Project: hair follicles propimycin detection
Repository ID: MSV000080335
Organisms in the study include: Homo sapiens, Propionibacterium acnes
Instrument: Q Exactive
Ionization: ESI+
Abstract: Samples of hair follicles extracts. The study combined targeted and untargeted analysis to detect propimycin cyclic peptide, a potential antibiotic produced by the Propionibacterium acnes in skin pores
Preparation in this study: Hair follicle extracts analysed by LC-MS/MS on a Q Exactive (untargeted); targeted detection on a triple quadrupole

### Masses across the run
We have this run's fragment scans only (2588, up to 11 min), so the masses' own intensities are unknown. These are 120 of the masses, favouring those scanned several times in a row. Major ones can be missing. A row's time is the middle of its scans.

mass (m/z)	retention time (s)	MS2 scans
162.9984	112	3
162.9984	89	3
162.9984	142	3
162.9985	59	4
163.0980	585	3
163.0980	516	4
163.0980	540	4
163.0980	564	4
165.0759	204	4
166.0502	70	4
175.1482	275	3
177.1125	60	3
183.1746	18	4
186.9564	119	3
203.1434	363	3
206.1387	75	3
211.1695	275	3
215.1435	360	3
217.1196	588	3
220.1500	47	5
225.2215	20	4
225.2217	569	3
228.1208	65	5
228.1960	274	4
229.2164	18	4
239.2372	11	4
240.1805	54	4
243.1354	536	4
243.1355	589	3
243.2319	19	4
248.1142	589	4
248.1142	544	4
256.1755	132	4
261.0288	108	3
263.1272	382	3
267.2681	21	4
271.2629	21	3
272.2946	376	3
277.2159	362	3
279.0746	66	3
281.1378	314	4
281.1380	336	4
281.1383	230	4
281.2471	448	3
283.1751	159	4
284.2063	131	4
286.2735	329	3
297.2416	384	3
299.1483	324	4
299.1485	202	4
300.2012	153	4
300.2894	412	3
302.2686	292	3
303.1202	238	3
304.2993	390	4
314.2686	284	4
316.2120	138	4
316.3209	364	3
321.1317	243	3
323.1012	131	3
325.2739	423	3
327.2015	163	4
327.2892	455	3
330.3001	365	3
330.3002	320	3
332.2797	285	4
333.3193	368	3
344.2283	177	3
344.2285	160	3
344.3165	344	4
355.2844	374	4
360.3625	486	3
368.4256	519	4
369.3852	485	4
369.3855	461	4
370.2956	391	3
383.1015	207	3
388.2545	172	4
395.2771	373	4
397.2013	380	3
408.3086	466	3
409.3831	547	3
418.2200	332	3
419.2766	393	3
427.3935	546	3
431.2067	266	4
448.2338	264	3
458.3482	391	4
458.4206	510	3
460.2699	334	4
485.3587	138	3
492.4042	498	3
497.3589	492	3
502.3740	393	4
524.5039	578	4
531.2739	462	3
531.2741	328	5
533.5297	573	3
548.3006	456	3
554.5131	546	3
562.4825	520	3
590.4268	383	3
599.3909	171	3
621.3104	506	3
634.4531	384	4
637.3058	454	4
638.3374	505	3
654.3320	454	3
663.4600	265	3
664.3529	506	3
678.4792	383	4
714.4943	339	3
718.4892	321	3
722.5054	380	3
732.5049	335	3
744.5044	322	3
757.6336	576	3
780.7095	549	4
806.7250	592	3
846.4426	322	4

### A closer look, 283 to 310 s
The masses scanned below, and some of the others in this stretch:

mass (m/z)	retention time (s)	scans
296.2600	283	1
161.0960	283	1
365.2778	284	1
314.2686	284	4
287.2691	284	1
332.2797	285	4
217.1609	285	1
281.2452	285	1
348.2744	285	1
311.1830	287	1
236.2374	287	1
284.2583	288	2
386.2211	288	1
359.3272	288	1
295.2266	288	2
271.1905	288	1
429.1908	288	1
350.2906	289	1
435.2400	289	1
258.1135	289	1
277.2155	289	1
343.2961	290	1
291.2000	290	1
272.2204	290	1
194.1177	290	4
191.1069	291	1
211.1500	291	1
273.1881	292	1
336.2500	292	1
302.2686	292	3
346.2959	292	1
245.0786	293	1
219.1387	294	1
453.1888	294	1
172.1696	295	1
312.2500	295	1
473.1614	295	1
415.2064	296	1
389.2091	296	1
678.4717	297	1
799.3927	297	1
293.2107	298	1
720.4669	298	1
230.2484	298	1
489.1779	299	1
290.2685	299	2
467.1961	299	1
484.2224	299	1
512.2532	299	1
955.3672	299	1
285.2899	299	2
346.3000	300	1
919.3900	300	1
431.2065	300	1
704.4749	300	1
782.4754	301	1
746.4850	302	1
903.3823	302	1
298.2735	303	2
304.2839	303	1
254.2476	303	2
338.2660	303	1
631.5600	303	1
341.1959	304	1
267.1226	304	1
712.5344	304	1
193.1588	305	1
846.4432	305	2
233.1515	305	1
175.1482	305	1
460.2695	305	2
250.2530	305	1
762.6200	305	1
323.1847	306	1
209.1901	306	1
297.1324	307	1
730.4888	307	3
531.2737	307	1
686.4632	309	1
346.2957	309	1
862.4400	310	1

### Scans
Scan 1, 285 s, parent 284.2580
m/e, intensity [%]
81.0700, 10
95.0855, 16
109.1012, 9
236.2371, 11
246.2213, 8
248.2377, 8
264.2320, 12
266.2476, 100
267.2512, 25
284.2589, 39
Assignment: The ion is C17H34NO2+. Confidence 0.95.
Fragment ions:
284.2589: C17H34NO2+ precursor
266.2476: C17H32NO+ (loss of H2O)
248.2377: C17H30N+ (loss of 2 H2O)
236.2371: C16H30N+ (loss of CH4O2)
109.1012: C8H13+
95.0855: C7H11+
81.0700: C6H9+

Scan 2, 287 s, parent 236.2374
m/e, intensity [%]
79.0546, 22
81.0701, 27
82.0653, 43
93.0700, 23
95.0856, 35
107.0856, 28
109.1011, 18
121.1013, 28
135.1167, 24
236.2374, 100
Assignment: The ion is C16H30N+. Confidence 0.98.
Fragment ions:
236.2374: C16H30N+ precursor
109.1011: C8H13+
107.0856: C8H11+
95.0856: C7H11+
93.0700: C7H9+
82.0653: C5H8N+
81.0701: C6H9+
79.0546: C6H7+

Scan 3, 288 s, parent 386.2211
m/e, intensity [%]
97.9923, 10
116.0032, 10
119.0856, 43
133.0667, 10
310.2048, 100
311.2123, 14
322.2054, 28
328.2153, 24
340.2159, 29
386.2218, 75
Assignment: Precursor loses CH2O2 to 340.2159, CH2O2 + H2O to 322.2054. Small ions: 119.0856 C9H11+.

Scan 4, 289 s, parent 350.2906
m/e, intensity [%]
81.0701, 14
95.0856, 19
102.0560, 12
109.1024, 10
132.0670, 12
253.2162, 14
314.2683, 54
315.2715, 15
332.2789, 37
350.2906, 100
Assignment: Ion C18H40NO5+, likely [M+H]+ of C18H39NO5; structure open. Confidence 0.89.
Fragment ions:
350.2906: C18H40NO5+ precursor
332.2789: C18H38NO4+ (loss of H2O)
314.2683: C18H36NO3+ (loss of 2 H2O)
253.2162: C16H29O2+
102.0560: C4H8NO2+
95.0856: C7H11+
81.0701: C6H9+

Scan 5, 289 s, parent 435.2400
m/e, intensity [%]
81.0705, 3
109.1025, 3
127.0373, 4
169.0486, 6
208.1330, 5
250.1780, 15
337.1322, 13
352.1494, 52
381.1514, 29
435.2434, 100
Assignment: Small ions: 81.0705 C6H9+.

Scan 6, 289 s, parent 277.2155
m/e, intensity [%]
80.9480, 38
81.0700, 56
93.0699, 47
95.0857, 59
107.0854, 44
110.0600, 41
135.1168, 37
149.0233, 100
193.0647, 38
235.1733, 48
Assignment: Small ions: 107.0854 C8H11+, 95.0857 C7H11+, 93.0699 C7H9+, 81.0700 C6H9+.

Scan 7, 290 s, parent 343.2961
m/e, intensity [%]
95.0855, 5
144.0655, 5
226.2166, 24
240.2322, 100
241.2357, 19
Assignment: The ion is C19H39N2O3+. Confidence 1.00.
Fragment ions:
240.2322: C15H30NO+
226.2166: C14H28NO+
144.0655: C6H10NO3+
95.0855: C7H11+

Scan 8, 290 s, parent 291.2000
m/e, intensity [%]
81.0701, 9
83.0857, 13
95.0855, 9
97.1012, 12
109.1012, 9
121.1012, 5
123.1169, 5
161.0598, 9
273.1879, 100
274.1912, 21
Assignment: Ion formula probably C15H31O3S+. This scan alone may not settle the call. Confidence 0.63.
Fragment ions:
273.1879: C15H29O2S+ (loss of H2O)
109.1012: C8H13+
97.1012: C7H13+
95.0855: C7H11+
83.0857: C6H11+
81.0701: C6H9+

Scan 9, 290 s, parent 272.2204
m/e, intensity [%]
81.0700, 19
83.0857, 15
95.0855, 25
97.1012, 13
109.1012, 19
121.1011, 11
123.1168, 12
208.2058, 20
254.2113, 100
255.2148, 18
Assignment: Ion C15H30NO3+, likely [M+H]+ of C15H29NO3; structure open. Confidence 0.96.
Fragment ions:
254.2113: C15H28NO2+ (loss of H2O)
208.2058: C14H26N+ (loss of CH2O2 + H2O)
109.1012: C8H13+
97.1012: C7H13+
95.0855: C7H11+
83.0857: C6H11+
81.0700: C6H9+
Candidates for C15H29NO3 [M+H]+, with the chance of each:
15-amino-15-oxopentadecanoic acid, NC(=O)CCCCCCCCCCCCCC(=O)O (in silico) (0.16)
other (0.84)

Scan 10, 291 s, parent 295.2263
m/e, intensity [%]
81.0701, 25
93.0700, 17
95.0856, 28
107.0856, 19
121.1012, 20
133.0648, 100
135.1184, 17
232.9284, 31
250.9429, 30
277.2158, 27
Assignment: The ion is C18H31O3+. Confidence 1.00.
Fragment ions:
277.2158: C18H29O2+ (loss of H2O)
133.0648: C9H9O+
107.0856: C8H11+
95.0856: C7H11+
93.0700: C7H9+
81.0701: C6H9+

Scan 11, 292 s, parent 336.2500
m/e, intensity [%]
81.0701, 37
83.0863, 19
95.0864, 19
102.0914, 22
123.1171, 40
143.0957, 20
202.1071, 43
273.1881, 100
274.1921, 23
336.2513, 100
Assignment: The ion is C18H35NNaO3+. This ion alone may not settle the call.

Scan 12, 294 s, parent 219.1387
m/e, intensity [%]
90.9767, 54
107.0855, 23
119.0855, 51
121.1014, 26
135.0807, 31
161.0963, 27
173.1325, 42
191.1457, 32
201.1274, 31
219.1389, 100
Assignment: Ion formula probably C14H19O2+.

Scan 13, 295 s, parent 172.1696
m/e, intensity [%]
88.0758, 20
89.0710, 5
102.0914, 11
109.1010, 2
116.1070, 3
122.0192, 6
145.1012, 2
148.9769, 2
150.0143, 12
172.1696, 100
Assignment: Ion C10H22NO+, likely [M+H]+ of C10H21NO; structure open. Confidence 0.90.
Fragment ions:
172.1696: C10H22NO+ precursor
116.1070: C6H14NO+ (loss of C4H8)
109.1010: C8H13+
102.0914: C5H12NO+ (loss of C5H10)
88.0758: C4H10NO+ (loss of C6H12)
Candidates for C10H21NO [M+H]+, with the chance of each:
Decanamide, CCCCCCCCCC(N)=O (0.18)
other (0.82)

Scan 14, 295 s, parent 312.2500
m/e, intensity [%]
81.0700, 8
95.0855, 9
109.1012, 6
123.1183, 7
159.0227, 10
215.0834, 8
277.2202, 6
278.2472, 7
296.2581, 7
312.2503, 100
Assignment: Ion formula probably C16H35NNaO3+. This ion alone may not settle the call.

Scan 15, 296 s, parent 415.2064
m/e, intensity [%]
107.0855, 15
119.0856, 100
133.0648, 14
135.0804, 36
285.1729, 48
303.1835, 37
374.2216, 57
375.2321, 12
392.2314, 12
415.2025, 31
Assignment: Small ions: 135.0804 C9H11O+, 119.0856 C9H11+, 107.0855 C8H11+.

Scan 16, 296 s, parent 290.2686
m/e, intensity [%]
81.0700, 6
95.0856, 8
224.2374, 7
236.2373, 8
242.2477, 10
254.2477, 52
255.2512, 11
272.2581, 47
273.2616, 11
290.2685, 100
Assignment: The ion is C16H36NO3+. Confidence 0.92.
Fragment ions:
290.2685: C16H36NO3+ precursor
272.2581: C16H34NO2+ (loss of H2O)
254.2477: C16H32NO+ (loss of 2 H2O)
242.2477: C15H32NO+ (loss of CH4O2)
236.2373: C16H30N+ (loss of 3 H2O)
224.2374: C15H30N+
95.0856: C7H11+
81.0700: C6H9+

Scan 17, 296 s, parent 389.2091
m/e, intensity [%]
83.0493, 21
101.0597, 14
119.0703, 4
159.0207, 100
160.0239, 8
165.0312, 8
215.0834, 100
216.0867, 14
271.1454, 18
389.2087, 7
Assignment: [M+H]+ of C19H33O6P; best candidate, uncertain: CC(C)(C)c1ccc(OP(O)OCC(CO)(CO)CO)c(C(C)(C)C)c1. Confidence 0.51.
Fragment ions:
389.2087: C19H34O6P+ precursor
271.1454: C14H24O3P+
215.0834: C10H16O3P+
165.0312: C5H10O4P+
159.0207: C6H8O3P+
101.0597: C5H9O2+
83.0493: C5H7O+
Candidates for C19H33O6P [M+H]+, with the chance of each:
CC(C)(C)c1ccc(OP(O)OCC(CO)(CO)CO)c(C(C)(C)C)c1 (0.51)
other (0.49)

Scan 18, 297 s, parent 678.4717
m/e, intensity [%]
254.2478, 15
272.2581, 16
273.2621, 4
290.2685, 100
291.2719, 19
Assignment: Formula candidates: C42H64NO6+, score 0.25.

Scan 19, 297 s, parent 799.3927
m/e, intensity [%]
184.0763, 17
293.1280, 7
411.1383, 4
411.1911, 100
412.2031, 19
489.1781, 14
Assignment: Elutes with scan 17, and together they fit one molecule, C19H33O6P, as [M+H]+ there and [2M+Na]+ here. That would make the ion C38H66NaO12P2+.

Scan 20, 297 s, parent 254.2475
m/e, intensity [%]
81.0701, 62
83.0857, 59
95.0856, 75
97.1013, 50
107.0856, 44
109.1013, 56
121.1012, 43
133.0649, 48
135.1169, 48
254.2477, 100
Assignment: Ion formula probably C16H32NO+. Confidence 0.72.
Fragment ions:
254.2477: C16H32NO+ precursor
109.1013: C8H13+
107.0856: C8H11+
97.1013: C7H13+
95.0856: C7H11+
83.0857: C6H11+
81.0701: C6H9+

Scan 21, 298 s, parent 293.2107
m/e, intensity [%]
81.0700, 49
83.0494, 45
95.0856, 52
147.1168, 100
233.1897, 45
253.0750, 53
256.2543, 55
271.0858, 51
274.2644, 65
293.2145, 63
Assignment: The ion is C18H29O3+.

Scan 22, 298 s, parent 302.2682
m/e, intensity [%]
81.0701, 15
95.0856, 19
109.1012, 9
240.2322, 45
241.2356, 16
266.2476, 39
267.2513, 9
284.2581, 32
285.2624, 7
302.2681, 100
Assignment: The ion is C17H36NO3+. Confidence 0.95.
Fragment ions:
302.2681: C17H36NO3+ precursor
284.2581: C17H34NO2+ (loss of H2O)
266.2476: C17H32NO+ (loss of 2 H2O)
240.2322: C15H30NO+ (loss of C2H6O2)
109.1012: C8H13+
95.0856: C7H11+
81.0701: C6H9+

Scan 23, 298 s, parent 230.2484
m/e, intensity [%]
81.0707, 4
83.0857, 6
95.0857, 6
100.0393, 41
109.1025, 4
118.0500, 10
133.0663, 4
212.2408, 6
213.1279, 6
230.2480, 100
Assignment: Ion formula probably C14H32NO+. Possibly formed in the source.

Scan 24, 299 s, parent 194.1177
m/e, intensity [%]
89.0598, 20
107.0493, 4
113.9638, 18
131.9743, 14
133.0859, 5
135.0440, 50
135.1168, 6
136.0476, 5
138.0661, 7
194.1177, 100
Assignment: The ion is C11H16NO2+. Confidence 0.99.
Fragment ions:
194.1177: C11H16NO2+ precursor
135.0440: C8H7O2+ (loss of C3H9N)
107.0493: C7H7O+ (loss of C4H9NO)

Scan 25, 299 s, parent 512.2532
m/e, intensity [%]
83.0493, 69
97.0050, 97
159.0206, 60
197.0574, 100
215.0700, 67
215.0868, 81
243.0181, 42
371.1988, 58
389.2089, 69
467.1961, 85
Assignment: Precursor loses C2H7N to 467.1961. Small ions: 83.0493 C5H7O+. Formula candidates: C22H44NO8P2+, score 0.19.

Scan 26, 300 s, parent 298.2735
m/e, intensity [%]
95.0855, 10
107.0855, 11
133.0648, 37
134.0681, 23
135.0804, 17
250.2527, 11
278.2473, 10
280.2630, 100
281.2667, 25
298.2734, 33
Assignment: The ion is C18H36NO2+. Confidence 1.00.
Fragment ions:
298.2734: C18H36NO2+ precursor
280.2630: C18H34NO+ (loss of H2O)
250.2527: C17H32N+ (loss of CH4O2)
135.0804: C9H11O+
107.0855: C8H11+
95.0855: C7H11+

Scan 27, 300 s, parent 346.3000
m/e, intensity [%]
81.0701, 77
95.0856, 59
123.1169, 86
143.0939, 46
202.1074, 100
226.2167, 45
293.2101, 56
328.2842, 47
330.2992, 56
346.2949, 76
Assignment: Small ions: 95.0856 C7H11+, 81.0701 C6H9+.

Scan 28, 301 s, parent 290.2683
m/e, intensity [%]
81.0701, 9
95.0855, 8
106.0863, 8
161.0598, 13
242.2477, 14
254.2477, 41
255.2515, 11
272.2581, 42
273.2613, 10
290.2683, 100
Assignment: The ion is C16H36NO3+. Confidence 0.92.
Fragment ions:
290.2683: C16H36NO3+ precursor
272.2581: C16H34NO2+ (loss of H2O)
254.2477: C16H32NO+ (loss of 2 H2O)
242.2477: C15H32NO+ (loss of CH4O2)
106.0863: C4H12NO2+
95.0855: C7H11+
81.0701: C6H9+

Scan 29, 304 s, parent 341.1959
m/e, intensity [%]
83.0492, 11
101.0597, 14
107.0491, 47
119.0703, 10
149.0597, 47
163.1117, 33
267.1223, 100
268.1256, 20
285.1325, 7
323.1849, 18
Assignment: The ion is C18H29O6+. Confidence 1.00.
Fragment ions:
323.1849: C18H27O5+ (loss of H2O)
285.1325: C14H21O6+ (loss of C4H8)
267.1223: C14H19O5+ (loss of C4H10O)
163.1117: C11H15O+
149.0597: C9H9O2+
119.0703: C5H11O3+
107.0491: C7H7O+
101.0597: C5H9O2+
83.0492: C5H7O+

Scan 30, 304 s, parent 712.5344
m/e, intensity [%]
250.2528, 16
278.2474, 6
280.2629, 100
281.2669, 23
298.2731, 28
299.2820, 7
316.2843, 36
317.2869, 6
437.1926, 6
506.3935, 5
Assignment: Ion formula probably C40H74NO9+. Confidence 0.84.
Fragment ions:
316.2843: C18H38NO3+
298.2731: C18H36NO2+
280.2629: C18H34NO+
278.2474: C18H32NO+
250.2528: C17H32N+

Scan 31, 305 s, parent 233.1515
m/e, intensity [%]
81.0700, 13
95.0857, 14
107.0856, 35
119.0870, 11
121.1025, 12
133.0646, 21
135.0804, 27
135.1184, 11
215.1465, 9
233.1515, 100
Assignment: Ion formula probably C13H22NaO2+. This ion alone may not settle the call.

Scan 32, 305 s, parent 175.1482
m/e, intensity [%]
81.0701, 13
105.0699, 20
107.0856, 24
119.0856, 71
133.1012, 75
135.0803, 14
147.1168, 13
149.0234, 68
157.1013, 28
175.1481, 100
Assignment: The ion is C13H19+. This ion alone may not settle the call. Confidence 0.98.
Fragment ions:
175.1481: C13H19+ precursor
147.1168: C11H15+ (loss of C2H4)
133.1012: C10H13+ (loss of C3H6)
119.0856: C9H11+ (loss of C4H8)
107.0856: C8H11+ (loss of C5H8)
105.0699: C8H9+ (loss of C5H10)
81.0701: C6H9+ (loss of C7H10)

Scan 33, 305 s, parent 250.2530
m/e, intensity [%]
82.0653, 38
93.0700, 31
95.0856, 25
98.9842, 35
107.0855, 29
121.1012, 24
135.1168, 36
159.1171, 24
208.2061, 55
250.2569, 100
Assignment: Precursor loses C3H6 to 208.2061. Small ions: 107.0855 C8H11+, 95.0856 C7H11+, 93.0700 C7H9+, 82.0653 C5H8N+. Formula candidates: C17H32N+, score 0.37.

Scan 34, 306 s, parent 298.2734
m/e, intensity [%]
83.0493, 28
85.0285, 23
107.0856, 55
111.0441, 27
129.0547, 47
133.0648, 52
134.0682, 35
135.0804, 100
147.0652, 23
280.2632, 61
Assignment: Ion C18H36NO2+, likely [M+H]+ of C18H35NO2; structure open. This scan alone may not settle the call. Confidence 0.75.
Fragment ions:
280.2632: C18H34NO+ (loss of H2O)
135.0804: C9H11O+
111.0441: C6H7O2+
107.0856: C8H11+
85.0285: C4H5O2+
83.0493: C5H7O+

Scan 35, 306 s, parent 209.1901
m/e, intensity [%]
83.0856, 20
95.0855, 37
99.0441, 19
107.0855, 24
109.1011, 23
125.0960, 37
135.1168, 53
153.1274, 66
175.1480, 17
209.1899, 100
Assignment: The ion is C14H25O+. Confidence 1.00.
Fragment ions:
209.1899: C14H25O+ precursor
175.1480: C13H19+
153.1274: C10H17O+ (loss of C4H8)
125.0960: C8H13O+ (loss of C6H12)
109.1011: C8H13+
107.0855: C8H11+
95.0855: C7H11+
83.0856: C6H11+

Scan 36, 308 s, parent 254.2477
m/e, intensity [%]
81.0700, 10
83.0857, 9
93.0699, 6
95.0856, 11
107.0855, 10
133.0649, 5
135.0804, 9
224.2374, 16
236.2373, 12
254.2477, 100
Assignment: The ion is C16H32NO+. Confidence 0.99.
Fragment ions:
254.2477: C16H32NO+ precursor
236.2373: C16H30N+ (loss of H2O)
224.2374: C15H30N+ (loss of CH2O)
107.0855: C8H11+
95.0856: C7H11+
93.0699: C7H9+
83.0857: C6H11+
81.0700: C6H9+

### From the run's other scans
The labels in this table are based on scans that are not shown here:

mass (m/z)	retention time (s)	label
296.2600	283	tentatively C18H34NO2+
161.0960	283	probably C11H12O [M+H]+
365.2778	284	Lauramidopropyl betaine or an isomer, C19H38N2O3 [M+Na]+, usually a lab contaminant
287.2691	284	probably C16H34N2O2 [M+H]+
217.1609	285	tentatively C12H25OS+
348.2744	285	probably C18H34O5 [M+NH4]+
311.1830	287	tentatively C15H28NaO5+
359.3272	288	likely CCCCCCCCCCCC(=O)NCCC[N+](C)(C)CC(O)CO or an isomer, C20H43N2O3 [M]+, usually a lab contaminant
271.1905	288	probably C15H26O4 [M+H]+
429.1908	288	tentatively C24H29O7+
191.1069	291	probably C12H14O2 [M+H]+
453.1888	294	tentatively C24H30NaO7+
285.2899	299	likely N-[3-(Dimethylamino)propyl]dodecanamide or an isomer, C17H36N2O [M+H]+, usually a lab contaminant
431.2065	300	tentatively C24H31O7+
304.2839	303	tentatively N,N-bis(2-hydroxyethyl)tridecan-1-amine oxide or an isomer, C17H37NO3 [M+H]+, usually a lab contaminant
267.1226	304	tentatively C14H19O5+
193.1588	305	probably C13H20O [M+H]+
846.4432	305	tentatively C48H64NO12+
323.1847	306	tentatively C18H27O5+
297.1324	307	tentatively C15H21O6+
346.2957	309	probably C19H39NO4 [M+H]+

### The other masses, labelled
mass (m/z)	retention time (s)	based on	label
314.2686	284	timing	probably [M+H-2H2O]+ of the molecule that gives 350.2906 (C18H39NO5)
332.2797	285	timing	probably [M+H-H2O]+ of the molecule that gives 350.2906 (C18H39NO5)
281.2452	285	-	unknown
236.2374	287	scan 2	C16H30N+
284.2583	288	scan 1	C17H34NO2+
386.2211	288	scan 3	unknown
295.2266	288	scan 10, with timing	probably [M+H-2H2O]+ of the molecule that gives 348.2744 (C18H34O5)
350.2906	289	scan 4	probably C18H39NO5 [M+H]+
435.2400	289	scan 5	unknown
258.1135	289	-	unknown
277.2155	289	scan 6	unknown
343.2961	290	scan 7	C19H39N2O3+
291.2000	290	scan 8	tentatively C15H31O3S+
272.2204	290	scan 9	probably C15H29NO3 [M+H]+
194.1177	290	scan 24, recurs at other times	C11H16NO2+ (perhaps background, or a peak's tail)
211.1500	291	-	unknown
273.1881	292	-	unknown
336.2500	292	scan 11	probably C18H35NNaO3+
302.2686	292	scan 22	C17H36NO3+
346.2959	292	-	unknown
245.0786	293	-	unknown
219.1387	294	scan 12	tentatively C14H19O2+
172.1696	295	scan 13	probably C10H21NO [M+H]+
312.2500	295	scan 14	tentatively C16H35NNaO3+
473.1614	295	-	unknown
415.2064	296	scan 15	unknown
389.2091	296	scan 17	tentatively CC(C)(C)c1ccc(OP(O)OCC(CO)(CO)CO)c(C(C)(C)C)c1, C19H33O6P [M+H]+
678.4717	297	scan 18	unknown
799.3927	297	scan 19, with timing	probably [2M+Na]+ of the molecule that gives 389.2091 (C19H33O6P)
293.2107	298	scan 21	probably C18H29O3+
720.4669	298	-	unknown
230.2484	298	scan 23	tentatively C14H32NO+
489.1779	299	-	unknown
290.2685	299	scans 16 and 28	C16H36NO3+
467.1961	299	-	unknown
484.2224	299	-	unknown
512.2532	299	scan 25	unknown
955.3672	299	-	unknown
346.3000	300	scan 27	unknown
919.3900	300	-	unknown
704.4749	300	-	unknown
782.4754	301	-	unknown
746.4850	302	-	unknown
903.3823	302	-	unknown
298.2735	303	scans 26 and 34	probably C18H35NO2 [M+H]+
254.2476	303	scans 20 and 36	tentatively C16H32NO+
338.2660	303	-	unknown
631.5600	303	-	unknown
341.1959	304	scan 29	C18H29O6+
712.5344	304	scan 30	tentatively C40H74NO9+
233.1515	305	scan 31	tentatively C13H22NaO2+
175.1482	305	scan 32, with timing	probably [M+H-H2O]+ of the molecule that gives 193.1588 (C13H20O)
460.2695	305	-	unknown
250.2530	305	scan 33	unknown
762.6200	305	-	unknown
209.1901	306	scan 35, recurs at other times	C14H25O+ (perhaps background, or a peak's tail)
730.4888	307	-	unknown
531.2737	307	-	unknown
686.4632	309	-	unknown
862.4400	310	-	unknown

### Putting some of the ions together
- At 285 s, 2 masses probably come from one molecule, C18H34O5: 348.2744 [M+NH4]+ and 295.2266 [M+H-2H2O]+.
- At 289 s, 3 masses probably come from one molecule, C18H39NO5: 350.2906 [M+H]+, 332.2797 [M+H-H2O]+ and 314.2686 [M+H-2H2O]+.
- At 296 s, 2 masses probably come from one molecule, tentatively CC(C)(C)c1ccc(OP(O)OCC(CO)(CO)CO)c(C(C)(C)C)c1 (C19H33O6P): 389.2091 [M+H]+ and 799.3927 [2M+Na]+.
- At 305 s, 2 masses probably come from one molecule, C13H20O: 193.1588 [M+H]+ and 175.1482 [M+H-H2O]+.